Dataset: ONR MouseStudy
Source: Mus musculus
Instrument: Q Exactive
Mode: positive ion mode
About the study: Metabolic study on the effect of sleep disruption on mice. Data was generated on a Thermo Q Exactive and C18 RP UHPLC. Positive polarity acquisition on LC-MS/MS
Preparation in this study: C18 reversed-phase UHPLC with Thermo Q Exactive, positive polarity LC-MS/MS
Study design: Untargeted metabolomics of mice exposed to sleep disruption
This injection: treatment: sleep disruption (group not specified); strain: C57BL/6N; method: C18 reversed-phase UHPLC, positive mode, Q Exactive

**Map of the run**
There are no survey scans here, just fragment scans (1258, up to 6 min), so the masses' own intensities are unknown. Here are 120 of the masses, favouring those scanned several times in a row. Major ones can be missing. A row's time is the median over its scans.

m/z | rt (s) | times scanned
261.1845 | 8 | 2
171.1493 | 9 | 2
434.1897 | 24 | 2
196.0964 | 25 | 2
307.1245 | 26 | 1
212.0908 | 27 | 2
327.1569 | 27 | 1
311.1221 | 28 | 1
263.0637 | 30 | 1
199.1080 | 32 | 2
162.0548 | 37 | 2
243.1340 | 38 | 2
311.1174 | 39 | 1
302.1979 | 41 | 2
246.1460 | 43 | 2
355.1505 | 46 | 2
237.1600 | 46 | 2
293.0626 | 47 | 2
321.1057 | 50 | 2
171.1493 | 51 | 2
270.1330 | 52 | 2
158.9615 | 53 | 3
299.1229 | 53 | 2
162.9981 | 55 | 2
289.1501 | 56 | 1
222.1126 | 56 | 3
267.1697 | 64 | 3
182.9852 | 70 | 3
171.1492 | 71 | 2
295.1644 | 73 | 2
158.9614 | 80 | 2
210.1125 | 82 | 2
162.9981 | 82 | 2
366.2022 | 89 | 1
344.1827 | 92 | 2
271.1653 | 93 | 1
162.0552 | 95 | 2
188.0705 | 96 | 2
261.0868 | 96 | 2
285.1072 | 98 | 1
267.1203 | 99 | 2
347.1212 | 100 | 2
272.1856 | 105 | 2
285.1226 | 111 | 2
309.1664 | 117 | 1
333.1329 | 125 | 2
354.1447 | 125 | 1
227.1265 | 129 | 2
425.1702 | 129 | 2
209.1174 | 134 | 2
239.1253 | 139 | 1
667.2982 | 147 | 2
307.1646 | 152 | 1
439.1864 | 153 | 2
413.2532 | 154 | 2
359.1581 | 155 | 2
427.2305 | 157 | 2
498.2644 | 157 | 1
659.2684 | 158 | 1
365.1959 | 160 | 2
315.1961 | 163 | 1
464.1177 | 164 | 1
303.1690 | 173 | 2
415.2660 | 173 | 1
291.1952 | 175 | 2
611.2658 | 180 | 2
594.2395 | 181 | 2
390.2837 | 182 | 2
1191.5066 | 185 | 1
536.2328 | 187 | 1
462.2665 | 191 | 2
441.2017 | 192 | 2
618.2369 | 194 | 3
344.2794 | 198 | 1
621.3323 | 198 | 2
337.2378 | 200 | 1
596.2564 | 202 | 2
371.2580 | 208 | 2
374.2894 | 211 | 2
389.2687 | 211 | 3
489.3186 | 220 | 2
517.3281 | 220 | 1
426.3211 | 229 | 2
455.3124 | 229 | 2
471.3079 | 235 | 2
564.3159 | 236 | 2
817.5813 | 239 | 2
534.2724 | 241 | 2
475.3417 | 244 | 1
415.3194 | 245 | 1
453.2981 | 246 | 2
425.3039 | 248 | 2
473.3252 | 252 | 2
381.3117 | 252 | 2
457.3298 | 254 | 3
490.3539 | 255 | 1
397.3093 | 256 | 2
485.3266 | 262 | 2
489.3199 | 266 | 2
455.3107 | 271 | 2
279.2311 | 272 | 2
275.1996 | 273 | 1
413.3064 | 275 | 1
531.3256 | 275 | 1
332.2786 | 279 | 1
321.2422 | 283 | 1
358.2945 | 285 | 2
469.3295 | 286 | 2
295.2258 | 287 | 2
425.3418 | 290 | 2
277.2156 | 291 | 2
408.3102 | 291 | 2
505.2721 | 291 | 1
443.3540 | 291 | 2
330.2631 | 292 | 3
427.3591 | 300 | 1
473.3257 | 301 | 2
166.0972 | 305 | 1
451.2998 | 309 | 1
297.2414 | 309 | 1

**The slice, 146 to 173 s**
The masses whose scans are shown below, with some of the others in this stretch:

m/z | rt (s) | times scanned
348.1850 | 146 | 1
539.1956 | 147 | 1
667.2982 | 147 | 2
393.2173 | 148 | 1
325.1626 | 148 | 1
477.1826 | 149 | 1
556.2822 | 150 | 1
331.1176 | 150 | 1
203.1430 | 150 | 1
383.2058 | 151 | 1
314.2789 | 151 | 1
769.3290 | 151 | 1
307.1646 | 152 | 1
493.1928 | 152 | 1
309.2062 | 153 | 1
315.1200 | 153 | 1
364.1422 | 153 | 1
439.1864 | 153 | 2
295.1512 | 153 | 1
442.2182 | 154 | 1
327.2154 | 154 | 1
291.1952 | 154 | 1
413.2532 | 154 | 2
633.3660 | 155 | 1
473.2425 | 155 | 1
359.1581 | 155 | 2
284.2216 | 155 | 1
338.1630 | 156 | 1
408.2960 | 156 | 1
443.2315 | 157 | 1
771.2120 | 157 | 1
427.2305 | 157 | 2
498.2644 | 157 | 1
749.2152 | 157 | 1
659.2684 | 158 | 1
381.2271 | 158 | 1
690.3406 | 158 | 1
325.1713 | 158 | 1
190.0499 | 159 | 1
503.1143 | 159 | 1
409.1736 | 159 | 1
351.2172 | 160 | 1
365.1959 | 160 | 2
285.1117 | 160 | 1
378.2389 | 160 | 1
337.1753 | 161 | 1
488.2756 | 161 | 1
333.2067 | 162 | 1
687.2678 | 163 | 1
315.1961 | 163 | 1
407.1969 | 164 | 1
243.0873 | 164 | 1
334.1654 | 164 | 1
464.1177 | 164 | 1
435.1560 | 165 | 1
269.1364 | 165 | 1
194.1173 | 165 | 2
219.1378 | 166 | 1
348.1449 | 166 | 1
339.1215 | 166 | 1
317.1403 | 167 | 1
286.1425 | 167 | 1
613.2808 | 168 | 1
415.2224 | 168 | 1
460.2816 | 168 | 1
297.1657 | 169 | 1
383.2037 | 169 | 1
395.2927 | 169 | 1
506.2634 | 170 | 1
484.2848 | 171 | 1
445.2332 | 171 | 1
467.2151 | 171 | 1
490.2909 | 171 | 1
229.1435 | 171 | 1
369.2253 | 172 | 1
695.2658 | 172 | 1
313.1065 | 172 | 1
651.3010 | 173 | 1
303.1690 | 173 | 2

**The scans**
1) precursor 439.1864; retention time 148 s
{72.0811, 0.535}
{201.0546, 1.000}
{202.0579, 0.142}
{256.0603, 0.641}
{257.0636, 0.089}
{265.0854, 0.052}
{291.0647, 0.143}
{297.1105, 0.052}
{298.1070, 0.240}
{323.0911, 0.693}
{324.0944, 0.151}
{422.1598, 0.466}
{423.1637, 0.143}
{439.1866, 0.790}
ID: Likely formula C24H26N2O6 ([M+H]+, ion C24H27N2O6+). Estimated probability 0.87.
Peak assignments:
  m/z 439.1866 C24H27N2O6+ precursor
  m/z 422.1598 C24H24NO6+ (loss of NH3)
  m/z 323.0911 C19H15O5+
  m/z 298.1070 C17H16NO4+
  m/z 297.1105 C18H17O4+
  m/z 291.0647 C18H11O4+
  m/z 265.0854 C17H13O3+
  m/z 256.0603 C14H10NO4+
  m/z 201.0546 C12H9O3+
  m/z 72.0811 C4H10N+

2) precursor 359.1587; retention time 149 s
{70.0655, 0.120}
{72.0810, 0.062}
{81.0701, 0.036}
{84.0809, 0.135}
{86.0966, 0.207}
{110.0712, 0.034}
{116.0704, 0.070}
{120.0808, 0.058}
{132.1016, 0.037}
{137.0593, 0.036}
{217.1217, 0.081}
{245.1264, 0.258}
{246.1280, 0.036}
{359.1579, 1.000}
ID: Tentative composition C17H24N2NaO5+. This scan alone may not settle the call. Estimated probability 0.74.
Peak assignments:
  m/z 359.1579 C17H24N2NaO5+ precursor
  m/z 245.1264 C12H18N2NaO2+
  m/z 217.1217 C14H17O2+
  m/z 137.0593 C8H9O2+
  m/z 132.1016 C6H14NO2+
  m/z 120.0808 C8H10N+
  m/z 116.0704 C5H10NO2+
  m/z 86.0966 C5H12N+
  m/z 84.0809 C5H10N+
  m/z 81.0701 C6H9+
  m/z 72.0810 C4H10N+
  m/z 70.0655 C4H8N+

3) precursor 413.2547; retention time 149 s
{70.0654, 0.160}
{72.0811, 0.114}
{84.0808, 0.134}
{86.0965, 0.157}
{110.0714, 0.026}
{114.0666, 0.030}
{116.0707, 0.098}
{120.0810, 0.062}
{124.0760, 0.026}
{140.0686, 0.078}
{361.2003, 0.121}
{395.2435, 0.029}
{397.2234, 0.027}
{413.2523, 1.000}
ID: Ranked ion formulas (unconfirmed): C23H33N4O3+, score 0.48. Neutral losses: H2O to 395.2435. Fragments with one fitting formula: 124.0760 C7H10NO+, 120.0810 C8H10N+, 116.0707 C5H10NO2+, 86.0965 C5H12N+, 84.0808 C5H10N+, 72.0811 C4H10N+, 70.0654 C4H8N+. Possible markers: 120.0810 (phenylalanine immonium), 86.0965 (leucine or isoleucine immonium), 84.0808 (lysine or pipecolate immonium).

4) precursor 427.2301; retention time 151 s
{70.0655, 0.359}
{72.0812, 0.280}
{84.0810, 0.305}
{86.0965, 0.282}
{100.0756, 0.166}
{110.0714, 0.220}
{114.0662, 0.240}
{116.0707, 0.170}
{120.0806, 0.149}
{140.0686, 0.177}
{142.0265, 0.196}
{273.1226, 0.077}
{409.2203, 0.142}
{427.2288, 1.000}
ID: Neutral losses: H2O to 409.2203. Fragments with one fitting formula: 120.0806 C8H10N+, 116.0707 C5H10NO2+, 86.0965 C5H12N+, 84.0810 C5H10N+, 72.0812 C4H10N+, 70.0655 C4H8N+. Possible markers: 120.0806 (phenylalanine immonium), 86.0965 (leucine or isoleucine immonium), 84.0810 (lysine or pipecolate immonium).

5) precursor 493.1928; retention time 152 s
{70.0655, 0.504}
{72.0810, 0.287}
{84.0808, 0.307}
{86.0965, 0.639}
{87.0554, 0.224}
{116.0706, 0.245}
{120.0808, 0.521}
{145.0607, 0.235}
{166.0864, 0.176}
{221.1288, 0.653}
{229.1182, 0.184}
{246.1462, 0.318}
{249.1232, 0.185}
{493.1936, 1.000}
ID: Fragments with one fitting formula: 145.0607 C5H9N2O3+, 120.0808 C8H10N+, 116.0706 C5H10NO2+, 87.0554 C3H7N2O+, 86.0965 C5H12N+, 84.0808 C5H10N+, 72.0810 C4H10N+, 70.0655 C4H8N+. Possible markers: 120.0808 (phenylalanine immonium), 86.0965 (leucine or isoleucine immonium), 84.0808 (lysine or pipecolate immonium).

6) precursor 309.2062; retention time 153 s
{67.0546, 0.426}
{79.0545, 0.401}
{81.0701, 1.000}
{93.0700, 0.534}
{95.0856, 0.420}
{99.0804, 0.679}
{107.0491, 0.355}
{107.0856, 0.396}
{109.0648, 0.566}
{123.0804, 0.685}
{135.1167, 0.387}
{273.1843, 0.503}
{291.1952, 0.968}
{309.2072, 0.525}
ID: Neutral losses: H2O to 291.1952, 2 H2O to 273.1843. Fragments with one fitting formula: 135.1167 C10H15+, 107.0856 C8H11+, 95.0856 C7H11+, 93.0700 C7H9+, 81.0701 C6H9+, 79.0545 C6H7+, 67.0546 C5H7+.

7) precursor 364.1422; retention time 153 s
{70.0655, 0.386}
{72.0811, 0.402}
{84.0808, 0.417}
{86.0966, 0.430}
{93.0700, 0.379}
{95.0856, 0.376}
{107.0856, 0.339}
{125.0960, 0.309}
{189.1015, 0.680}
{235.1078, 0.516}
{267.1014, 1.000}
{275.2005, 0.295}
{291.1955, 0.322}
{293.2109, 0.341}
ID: Ranked ion formulas (unconfirmed): C18H23ClN3O3+, score 0.14. Fragments with one fitting formula: 107.0856 C8H11+, 95.0856 C7H11+, 93.0700 C7H9+, 86.0966 C5H12N+, 84.0808 C5H10N+, 72.0811 C4H10N+, 70.0655 C4H8N+. Possible markers: 86.0966 (leucine or isoleucine immonium), 84.0808 (lysine or pipecolate immonium), 70.0655 (proline immonium).

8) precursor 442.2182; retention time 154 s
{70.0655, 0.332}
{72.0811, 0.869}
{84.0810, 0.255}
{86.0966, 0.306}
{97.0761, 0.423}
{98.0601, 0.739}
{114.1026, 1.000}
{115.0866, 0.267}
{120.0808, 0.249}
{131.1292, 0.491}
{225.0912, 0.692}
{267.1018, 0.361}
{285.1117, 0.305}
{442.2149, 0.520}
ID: Ranked ion formulas (unconfirmed): C20H32N3O8+, score 0.17. Fragments with one fitting formula: 131.1292 C5H15N4+, 120.0808 C8H10N+, 115.0866 C5H11N2O+, 97.0761 C5H9N2+, 86.0966 C5H12N+, 84.0810 C5H10N+, 72.0811 C4H10N+, 70.0655 C4H8N+. Possible markers: 120.0808 (phenylalanine immonium), 86.0966 (leucine or isoleucine immonium), 84.0810 (lysine or pipecolate immonium).

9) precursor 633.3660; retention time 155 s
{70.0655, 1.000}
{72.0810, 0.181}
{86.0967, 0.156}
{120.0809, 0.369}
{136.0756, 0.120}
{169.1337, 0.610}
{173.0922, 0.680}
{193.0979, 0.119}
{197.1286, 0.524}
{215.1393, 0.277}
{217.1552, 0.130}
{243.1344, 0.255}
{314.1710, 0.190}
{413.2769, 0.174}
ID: Fragments with one fitting formula: 120.0809 C8H10N+, 86.0967 C5H12N+, 72.0810 C4H10N+, 70.0655 C4H8N+. Possible markers: 120.0809 (phenylalanine immonium), 86.0967 (leucine or isoleucine immonium), 70.0655 (proline immonium).

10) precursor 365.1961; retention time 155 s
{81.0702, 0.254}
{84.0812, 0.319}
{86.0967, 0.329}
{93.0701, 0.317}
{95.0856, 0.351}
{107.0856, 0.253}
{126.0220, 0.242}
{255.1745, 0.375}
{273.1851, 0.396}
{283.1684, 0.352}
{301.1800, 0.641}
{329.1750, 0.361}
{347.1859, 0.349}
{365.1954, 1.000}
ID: Ranked ion formulas (unconfirmed): C21H25N4O2+, score 0.59. If right, neutral C21H24N4O2, [M+H]+. If C21H25N4O2+: assigned product ions: 347.1859 C21H23N4O+, 329.1750 C21H21N4+, 283.1684 C19H23O2+, 255.1745 C18H23O+, 107.0856 C8H11+, 95.0856 C7H11+, 93.0701 C7H9+, 86.0967 C5H12N+, 84.0812 C5H10N+, 81.0702 C6H9+. Neutral losses: H2O to 347.1859, 2 H2O to 329.1750.

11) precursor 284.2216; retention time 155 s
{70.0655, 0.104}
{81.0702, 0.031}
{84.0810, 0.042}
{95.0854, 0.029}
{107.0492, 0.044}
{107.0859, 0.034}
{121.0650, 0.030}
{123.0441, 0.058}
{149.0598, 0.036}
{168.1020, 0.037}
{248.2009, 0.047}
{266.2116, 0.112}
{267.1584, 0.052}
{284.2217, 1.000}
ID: Likely formula C16H29NO3 ([M+H]+, ion C16H30NO3+). Estimated probability 0.71.
Peak assignments:
  m/z 284.2217 C16H30NO3+ precursor
  m/z 266.2116 C16H28NO2+ (loss of H2O)
  m/z 248.2009 C16H26NO+ (loss of 2 H2O)
  m/z 168.1020 C9H14NO2+
  m/z 149.0598 C9H9O2+
  m/z 123.0441 C7H7O2+
  m/z 121.0650 C8H9O+
  m/z 107.0859 C8H11+
  m/z 107.0492 C7H7O+
  m/z 95.0854 C7H11+
  m/z 84.0810 C5H10N+
  m/z 81.0702 C6H9+
  m/z 70.0655 C4H8N+

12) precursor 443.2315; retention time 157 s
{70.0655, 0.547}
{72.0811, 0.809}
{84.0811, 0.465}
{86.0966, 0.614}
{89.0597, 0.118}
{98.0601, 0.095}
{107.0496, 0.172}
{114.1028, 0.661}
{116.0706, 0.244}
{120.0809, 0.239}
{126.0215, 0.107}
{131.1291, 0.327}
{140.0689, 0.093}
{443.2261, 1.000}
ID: Likely formula C23H30N4O5 ([M+H]+, ion C23H31N4O5+). This scan alone may not settle the call. Estimated probability 0.80.
Peak assignments:
  m/z 443.2261 C23H31N4O5+ precursor
  m/z 140.0689 C5H8N4O+•
  m/z 131.1291 C5H15N4+
  m/z 120.0809 C8H10N+
  m/z 116.0706 C5H10NO2+
  m/z 114.1028 C5H12N3+
  m/z 107.0496 C7H7O+
  m/z 98.0601 C5H8NO+
  m/z 86.0966 C5H12N+
  m/z 84.0811 C5H10N+
  m/z 72.0811 C4H10N+
  m/z 70.0655 C4H8N+

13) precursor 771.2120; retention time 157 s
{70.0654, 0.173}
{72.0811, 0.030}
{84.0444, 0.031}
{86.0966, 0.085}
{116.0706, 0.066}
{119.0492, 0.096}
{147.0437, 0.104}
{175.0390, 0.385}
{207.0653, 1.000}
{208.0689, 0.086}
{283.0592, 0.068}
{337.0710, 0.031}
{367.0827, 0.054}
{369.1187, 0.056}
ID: Fragments with one fitting formula: 116.0706 C5H10NO2+, 86.0966 C5H12N+, 70.0654 C4H8N+. Possible markers: 70.0654 (proline immonium).

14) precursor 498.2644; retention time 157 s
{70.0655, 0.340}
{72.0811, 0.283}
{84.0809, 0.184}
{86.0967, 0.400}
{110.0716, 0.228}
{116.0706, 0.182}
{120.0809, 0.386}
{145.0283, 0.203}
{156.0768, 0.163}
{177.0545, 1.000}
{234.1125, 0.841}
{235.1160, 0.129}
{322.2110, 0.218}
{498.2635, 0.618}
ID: Fragments with one fitting formula: 120.0809 C8H10N+, 116.0706 C5H10NO2+, 86.0967 C5H12N+, 84.0809 C5H10N+, 72.0811 C4H10N+, 70.0655 C4H8N+. Possible markers: 120.0809 (phenylalanine immonium), 86.0967 (leucine or isoleucine immonium), 84.0809 (lysine or pipecolate immonium).

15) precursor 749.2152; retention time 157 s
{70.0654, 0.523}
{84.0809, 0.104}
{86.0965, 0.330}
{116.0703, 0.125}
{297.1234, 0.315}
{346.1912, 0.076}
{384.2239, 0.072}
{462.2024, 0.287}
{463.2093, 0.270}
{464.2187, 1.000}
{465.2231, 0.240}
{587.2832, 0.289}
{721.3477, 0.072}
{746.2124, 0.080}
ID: Fragments with one fitting formula: 116.0703 C5H10NO2+, 86.0965 C5H12N+, 84.0809 C5H10N+, 70.0654 C4H8N+. Possible markers: 86.0965 (leucine or isoleucine immonium), 70.0654 (proline immonium).

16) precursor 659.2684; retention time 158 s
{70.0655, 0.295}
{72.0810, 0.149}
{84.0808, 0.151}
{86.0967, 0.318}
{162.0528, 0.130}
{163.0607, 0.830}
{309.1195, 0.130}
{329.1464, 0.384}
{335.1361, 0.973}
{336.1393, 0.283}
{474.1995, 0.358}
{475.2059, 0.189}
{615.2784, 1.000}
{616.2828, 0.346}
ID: Tentative composition C33H40N4NaO9+. Estimated probability 0.74. Likely class: Tetrapyrroles and derivatives.
Peak assignments:
  m/z 615.2784 C32H40N4NaO7+ (loss of CO2)
  m/z 162.0528 C7H9NNaO2+
  m/z 86.0967 C5H12N+
  m/z 84.0808 C5H10N+
  m/z 72.0810 C4H10N+
  m/z 70.0655 C4H8N+

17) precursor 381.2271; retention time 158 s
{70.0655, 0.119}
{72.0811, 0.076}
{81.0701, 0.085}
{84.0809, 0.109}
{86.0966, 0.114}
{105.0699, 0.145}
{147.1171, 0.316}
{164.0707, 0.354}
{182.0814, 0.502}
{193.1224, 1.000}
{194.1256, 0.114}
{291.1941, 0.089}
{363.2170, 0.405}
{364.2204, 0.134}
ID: Neutral losses: H2O to 363.2170. Fragments with one fitting formula: 147.1171 C11H15+, 105.0699 C8H9+, 86.0966 C5H12N+, 84.0809 C5H10N+, 81.0701 C6H9+, 72.0811 C4H10N+, 70.0655 C4H8N+.

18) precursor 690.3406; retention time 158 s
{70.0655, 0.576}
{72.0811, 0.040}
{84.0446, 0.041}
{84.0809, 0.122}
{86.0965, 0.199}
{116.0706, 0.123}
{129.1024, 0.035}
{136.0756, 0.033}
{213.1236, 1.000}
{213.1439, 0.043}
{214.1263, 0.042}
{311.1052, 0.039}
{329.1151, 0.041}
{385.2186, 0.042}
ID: Likely formula C30H51N5O11S ([M+H]+, ion C30H52N5O11S+). Estimated probability 0.87.
Structure candidates for C30H51N5O11S [M+H]+, most likely first:
  CSCCC(NCC(=O)C(O)C(O)C(O)CO)C(=O)NC(C)C(=O)NC(CC(C)C)C(=O)N1CCCC1C(=O)N1CCCC1C(=O)O (in silico) 20%
  none of these 80%
Peak assignments:
  m/z 213.1236 C10H17N2O3+
  m/z 116.0706 C5H10NO2+
  m/z 86.0965 C5H12N+
  m/z 84.0809 C5H10N+
  m/z 84.0446 C4H6NO+
  m/z 70.0655 C4H8N+

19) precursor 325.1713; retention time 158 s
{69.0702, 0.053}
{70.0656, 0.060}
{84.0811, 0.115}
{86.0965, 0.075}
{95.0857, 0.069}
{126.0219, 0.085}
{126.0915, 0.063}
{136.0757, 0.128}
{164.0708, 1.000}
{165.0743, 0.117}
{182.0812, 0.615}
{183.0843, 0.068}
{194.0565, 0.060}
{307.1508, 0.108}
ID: Fragments with one fitting formula: 95.0857 C7H11+, 86.0965 C5H12N+, 84.0811 C5H10N+, 70.0656 C4H8N+, 69.0702 C5H9+.

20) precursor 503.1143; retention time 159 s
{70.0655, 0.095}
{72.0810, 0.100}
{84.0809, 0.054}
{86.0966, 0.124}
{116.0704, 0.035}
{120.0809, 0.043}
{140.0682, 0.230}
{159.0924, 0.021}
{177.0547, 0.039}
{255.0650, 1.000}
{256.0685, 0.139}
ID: Fragments with one fitting formula: 86.0966 C5H12N+, 84.0809 C5H10N+, 72.0810 C4H10N+, 70.0655 C4H8N+.

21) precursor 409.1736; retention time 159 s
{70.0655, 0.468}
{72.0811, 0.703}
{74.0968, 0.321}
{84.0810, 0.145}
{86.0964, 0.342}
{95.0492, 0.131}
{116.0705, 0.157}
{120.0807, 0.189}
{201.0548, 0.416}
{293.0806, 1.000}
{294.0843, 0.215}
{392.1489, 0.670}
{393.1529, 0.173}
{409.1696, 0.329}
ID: Ranked ion formulas (unconfirmed): C21H26N2NaO5+, score 0.28. Neutral losses: NH3 to 392.1489. Fragments with one fitting formula: 120.0807 C8H10N+, 116.0705 C5H10NO2+, 86.0964 C5H12N+, 84.0810 C5H10N+, 74.0968 C4H12N+, 72.0811 C4H10N+, 70.0655 C4H8N+. Possible markers: 120.0807 (phenylalanine immonium), 86.0964 (leucine or isoleucine immonium), 70.0655 (proline immonium).

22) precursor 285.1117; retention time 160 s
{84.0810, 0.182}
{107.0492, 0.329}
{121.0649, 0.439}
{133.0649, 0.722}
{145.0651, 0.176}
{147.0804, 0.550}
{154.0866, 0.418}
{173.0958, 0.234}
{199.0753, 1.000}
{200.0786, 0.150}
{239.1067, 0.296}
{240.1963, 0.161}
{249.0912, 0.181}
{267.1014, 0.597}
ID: Neutral losses: H2O to 267.1014, 2 H2O to 249.0912, CH2O2 to 239.1067. Fragments with one fitting formula: 154.0866 C8H12NO2+, 84.0810 C5H10N+. Possible markers: 84.0810 (lysine or pipecolate immonium).

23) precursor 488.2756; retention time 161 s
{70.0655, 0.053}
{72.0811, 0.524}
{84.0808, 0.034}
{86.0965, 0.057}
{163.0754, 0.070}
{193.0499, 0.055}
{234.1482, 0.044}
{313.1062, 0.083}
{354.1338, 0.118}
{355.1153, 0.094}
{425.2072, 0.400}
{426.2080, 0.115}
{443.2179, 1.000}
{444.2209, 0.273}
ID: Neutral losses: C2H7N to 443.2179. Fragments with one fitting formula: 86.0965 C5H12N+, 72.0811 C4H10N+, 70.0655 C4H8N+.

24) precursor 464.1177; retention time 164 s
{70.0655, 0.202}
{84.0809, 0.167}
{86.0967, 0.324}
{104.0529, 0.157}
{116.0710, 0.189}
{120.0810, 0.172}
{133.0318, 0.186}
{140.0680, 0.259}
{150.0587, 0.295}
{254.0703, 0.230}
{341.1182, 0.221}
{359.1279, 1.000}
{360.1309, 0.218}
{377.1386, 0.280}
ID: Fragments with one fitting formula: 120.0810 C8H10N+, 116.0710 C5H10NO2+, 86.0967 C5H12N+, 84.0809 C5H10N+, 70.0655 C4H8N+. Possible markers: 120.0810 (phenylalanine immonium), 86.0967 (leucine or isoleucine immonium), 84.0809 (lysine or pipecolate immonium).

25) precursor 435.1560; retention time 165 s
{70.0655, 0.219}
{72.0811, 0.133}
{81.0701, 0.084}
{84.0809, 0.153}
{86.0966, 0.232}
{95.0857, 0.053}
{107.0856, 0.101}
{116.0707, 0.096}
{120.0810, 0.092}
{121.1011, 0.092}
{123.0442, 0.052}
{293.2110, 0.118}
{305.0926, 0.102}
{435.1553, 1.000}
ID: Likely formula C19H28N2O6S ([M+Na]+, ion C19H28N2NaO6S+). This scan alone may not settle the call. Estimated probability 0.78.
Structure candidates for C19H28N2O6S [M+Na]+, most likely first:
  CC(C)(CO)C(O)C(=O)NCCC(=O)NCCSC(=O)C(O)c1ccccc1 (in silico) 12%
  CC(C)(CO)C(O)C(=O)NCCC(=O)NCCSC(=O)Cc1ccc(O)cc1 (in silico) 3%
  none of these 85%
Peak assignments:
  m/z 435.1553 C19H28N2NaO6S+ precursor
  m/z 305.0926 C13H18N2NaO3S+
  m/z 123.0442 C7H7O2+
  m/z 120.0810 C8H10N+
  m/z 116.0707 C5H10NO2+
  m/z 107.0856 C8H11+
  m/z 95.0857 C7H11+
  m/z 86.0966 C5H12N+
  m/z 84.0809 C5H10N+
  m/z 81.0701 C6H9+
  m/z 72.0811 C4H10N+
  m/z 70.0655 C4H8N+

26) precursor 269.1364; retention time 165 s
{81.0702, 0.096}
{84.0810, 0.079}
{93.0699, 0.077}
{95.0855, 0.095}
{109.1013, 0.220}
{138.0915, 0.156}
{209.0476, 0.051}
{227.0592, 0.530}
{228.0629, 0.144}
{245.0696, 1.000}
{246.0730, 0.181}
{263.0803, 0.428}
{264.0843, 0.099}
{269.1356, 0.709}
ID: Fragments with one fitting formula: 109.1013 C8H13+, 95.0855 C7H11+, 93.0699 C7H9+, 84.0810 C5H10N+, 81.0702 C6H9+.

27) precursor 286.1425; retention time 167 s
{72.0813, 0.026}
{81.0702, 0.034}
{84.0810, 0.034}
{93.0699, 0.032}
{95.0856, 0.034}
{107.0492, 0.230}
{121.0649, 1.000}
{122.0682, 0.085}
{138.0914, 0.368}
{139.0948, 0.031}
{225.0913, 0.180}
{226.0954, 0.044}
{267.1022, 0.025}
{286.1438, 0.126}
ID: [M+H]+ of C17H19NO3, probably 3-(4-hydroxyphenyl)-N-[2-(4-hydroxyphenyl)ethyl]propanamide, O=C(CCc1ccc(O)cc1)NCCc1ccc(O)cc1. Estimated probability 0.71.
Structure candidates for C17H19NO3 [M+H]+, most likely first:
  3-(4-hydroxyphenyl)-N-[2-(4-hydroxyphenyl)ethyl]propanamide, O=C(CCc1ccc(O)cc1)NCCc1ccc(O)cc1 71%
  none of these 29%
Peak assignments:
  m/z 286.1438 C17H20NO3+ precursor
  m/z 225.0913 C15H13O2+ (loss of C2H7NO)
  m/z 138.0914 C8H12NO+
  m/z 121.0649 C8H9O+
  m/z 107.0492 C7H7O+ hydroxybenzyl

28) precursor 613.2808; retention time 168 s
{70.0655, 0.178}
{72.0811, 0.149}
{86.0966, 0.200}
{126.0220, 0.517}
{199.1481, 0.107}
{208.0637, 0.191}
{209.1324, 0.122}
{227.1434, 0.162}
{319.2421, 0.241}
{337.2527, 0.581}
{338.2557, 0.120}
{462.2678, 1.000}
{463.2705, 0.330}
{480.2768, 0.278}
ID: Tentatively 3-Sulfocholyltaurine, CC(CCC(=O)NCCS(=O)(=O)O)C1CCC2C3C(O)CC4CC(OS(=O)(=O)O)CCC4(C)C3CC(O)C12C or a related isomer (C26H45NO10S2, [M+NH4]+). Estimated probability 0.52. Likely class: Steroids and steroid derivatives.
Structure candidates for C26H45NO10S2 [M+NH4]+, most likely first:
  3-Sulfocholyltaurine, CC(CCC(=O)NCCS(=O)(=O)O)C1CCC2C3C(O)CC4CC(OS(=O)(=O)O)CCC4(C)C3CC(O)C12C 28%
  CC(CCC(=O)NCCS(=O)(=O)O)C1CCC2C3C(OS(=O)(=O)O)CC4CC(O)CCC4(C)C3CC(O)C12C 14%
  CC(CCC(=O)NCCS(=O)(=O)O)C1CCC2C3C(O)CC4CC(O)CCC4(C)C3CC(OS(=O)(=O)O)C12C (in silico) 3%
  none of these 55%
Peak assignments:
  m/z 227.1434 C16H19O+
  m/z 208.0637 C7H14NO4S+
  m/z 199.1481 C15H19+
  m/z 126.0220 C2H8NO3S+
  m/z 86.0966 C5H12N+
  m/z 72.0811 C4H10N+
  m/z 70.0655 C4H8N+

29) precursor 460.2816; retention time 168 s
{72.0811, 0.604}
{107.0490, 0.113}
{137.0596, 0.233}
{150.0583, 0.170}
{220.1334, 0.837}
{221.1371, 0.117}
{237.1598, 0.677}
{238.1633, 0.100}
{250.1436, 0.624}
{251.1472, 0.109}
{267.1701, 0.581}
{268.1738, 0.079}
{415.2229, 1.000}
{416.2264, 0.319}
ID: Neutral losses: C2H7N to 415.2229. Fragments with one fitting formula: 72.0811 C4H10N+.

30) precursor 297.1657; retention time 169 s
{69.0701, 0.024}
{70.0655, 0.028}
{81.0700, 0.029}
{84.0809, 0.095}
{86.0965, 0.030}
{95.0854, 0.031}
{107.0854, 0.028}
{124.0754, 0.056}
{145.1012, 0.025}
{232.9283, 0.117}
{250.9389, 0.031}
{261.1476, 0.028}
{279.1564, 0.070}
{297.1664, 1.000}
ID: Neutral losses: H2O to 279.1564. Fragments with one fitting formula: 145.1012 C11H13+, 107.0854 C8H11+, 95.0854 C7H11+, 86.0965 C5H12N+, 84.0809 C5H10N+, 81.0700 C6H9+, 70.0655 C4H8N+, 69.0701 C5H9+. Possible markers: 86.0965 (leucine or isoleucine immonium), 84.0809 (lysine or pipecolate immonium), 70.0655 (proline immonium).

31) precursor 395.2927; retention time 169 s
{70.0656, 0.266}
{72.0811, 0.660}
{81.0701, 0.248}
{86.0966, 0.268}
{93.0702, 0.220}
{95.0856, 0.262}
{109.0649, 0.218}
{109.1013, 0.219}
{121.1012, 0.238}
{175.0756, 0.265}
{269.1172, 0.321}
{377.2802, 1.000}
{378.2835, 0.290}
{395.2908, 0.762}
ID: Fragments with one fitting formula: 109.1013 C8H13+, 95.0856 C7H11+, 93.0702 C7H9+, 86.0966 C5H12N+, 81.0701 C6H9+, 72.0811 C4H10N+, 70.0656 C4H8N+. Possible markers: 86.0966 (leucine or isoleucine immonium), 70.0656 (proline immonium).

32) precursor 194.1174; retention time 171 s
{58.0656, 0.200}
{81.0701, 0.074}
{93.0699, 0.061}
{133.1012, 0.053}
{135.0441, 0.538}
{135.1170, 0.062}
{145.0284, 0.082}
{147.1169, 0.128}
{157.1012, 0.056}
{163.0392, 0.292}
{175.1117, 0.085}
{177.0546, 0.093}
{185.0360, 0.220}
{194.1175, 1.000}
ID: Likely formula C11H15NO2 ([M+H]+, ion C11H16NO2+).

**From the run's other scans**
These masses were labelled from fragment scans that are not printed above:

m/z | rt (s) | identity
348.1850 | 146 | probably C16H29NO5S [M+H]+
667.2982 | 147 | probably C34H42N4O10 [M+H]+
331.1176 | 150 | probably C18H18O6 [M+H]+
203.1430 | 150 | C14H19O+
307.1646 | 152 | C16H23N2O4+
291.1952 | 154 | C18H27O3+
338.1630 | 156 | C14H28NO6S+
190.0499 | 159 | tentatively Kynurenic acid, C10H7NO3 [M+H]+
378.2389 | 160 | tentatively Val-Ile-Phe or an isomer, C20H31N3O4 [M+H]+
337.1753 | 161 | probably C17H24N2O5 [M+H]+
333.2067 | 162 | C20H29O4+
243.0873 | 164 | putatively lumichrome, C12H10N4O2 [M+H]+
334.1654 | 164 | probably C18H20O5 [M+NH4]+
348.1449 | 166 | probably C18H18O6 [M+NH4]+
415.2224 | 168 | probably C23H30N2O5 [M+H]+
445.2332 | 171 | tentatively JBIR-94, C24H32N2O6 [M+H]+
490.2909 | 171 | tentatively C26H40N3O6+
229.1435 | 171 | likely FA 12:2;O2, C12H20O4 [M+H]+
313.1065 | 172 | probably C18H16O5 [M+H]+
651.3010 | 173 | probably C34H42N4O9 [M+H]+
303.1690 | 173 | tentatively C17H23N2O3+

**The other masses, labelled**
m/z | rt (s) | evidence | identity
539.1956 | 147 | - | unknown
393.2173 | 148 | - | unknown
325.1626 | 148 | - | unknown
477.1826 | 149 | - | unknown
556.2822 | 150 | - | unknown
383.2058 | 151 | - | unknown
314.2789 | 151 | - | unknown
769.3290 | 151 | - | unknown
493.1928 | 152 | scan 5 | unknown
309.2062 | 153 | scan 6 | unknown
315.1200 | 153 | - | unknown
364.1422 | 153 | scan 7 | unknown
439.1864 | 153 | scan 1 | probably C24H26N2O6 [M+H]+
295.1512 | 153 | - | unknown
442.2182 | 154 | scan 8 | unknown
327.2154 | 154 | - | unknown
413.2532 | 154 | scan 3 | unknown
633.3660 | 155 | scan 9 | unknown
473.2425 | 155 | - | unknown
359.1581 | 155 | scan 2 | tentatively C17H24N2NaO5+
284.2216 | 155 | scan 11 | probably C16H29NO3 [M+H]+
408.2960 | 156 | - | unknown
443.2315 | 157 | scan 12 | probably C23H30N4O5 [M+H]+
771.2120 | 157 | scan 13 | unknown
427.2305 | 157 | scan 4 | unknown
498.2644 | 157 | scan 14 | unknown
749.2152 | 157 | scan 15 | unknown
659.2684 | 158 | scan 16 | tentatively C33H40N4NaO9+
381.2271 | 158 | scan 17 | unknown
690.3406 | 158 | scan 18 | probably C30H51N5O11S [M+H]+
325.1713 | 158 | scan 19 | unknown
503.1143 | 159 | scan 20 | unknown
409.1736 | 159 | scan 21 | unknown
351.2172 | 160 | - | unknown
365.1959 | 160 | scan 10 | unknown
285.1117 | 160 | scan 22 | unknown
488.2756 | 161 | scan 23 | unknown
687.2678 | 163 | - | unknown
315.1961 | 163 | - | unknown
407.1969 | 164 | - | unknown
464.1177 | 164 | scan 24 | unknown
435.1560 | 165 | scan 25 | probably C19H28N2O6S [M+Na]+
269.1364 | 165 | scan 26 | unknown
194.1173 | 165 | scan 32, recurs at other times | probably C11H15NO2 [M+H]+ (perhaps background, or a peak's tail)
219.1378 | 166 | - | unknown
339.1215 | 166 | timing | probably [M+Na]+ of the molecule that gives 334.1654 (C18H20O5)
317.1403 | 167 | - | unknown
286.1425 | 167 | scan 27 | likely 3-(4-hydroxyphenyl)-N-[2-(4-hydroxyphenyl)ethyl]propanamide, C17H19NO3 [M+H]+
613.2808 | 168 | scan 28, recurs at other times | tentatively 3-Sulfocholyltaurine or an isomer, C26H45NO10S2 [M+NH4]+ (perhaps background, or a peak's tail)
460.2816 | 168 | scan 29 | unknown
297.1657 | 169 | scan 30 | unknown
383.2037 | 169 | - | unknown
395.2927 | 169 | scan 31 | unknown
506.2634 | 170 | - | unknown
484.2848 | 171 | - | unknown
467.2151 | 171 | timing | probably [M+Na]+ of the molecule that gives 445.2332 (tentatively JBIR-94)
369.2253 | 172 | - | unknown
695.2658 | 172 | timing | probably [M+2Na-H]+ of the molecule that gives 651.3010 (C34H42N4O9)

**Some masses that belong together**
- At 164 s, 2 masses probably come from one molecule, C18H20O5: 334.1654 [M+NH4]+ and 339.1215 [M+Na]+.
- At 171 s, 2 masses probably come from one molecule, tentatively JBIR-94 (C24H32N2O6): 445.2332 [M+H]+ and 467.2151 [M+Na]+.
- At 173 s, 2 masses probably come from one molecule, C34H42N4O9: 651.3010 [M+H]+ and 695.2658 [M+2Na-H]+.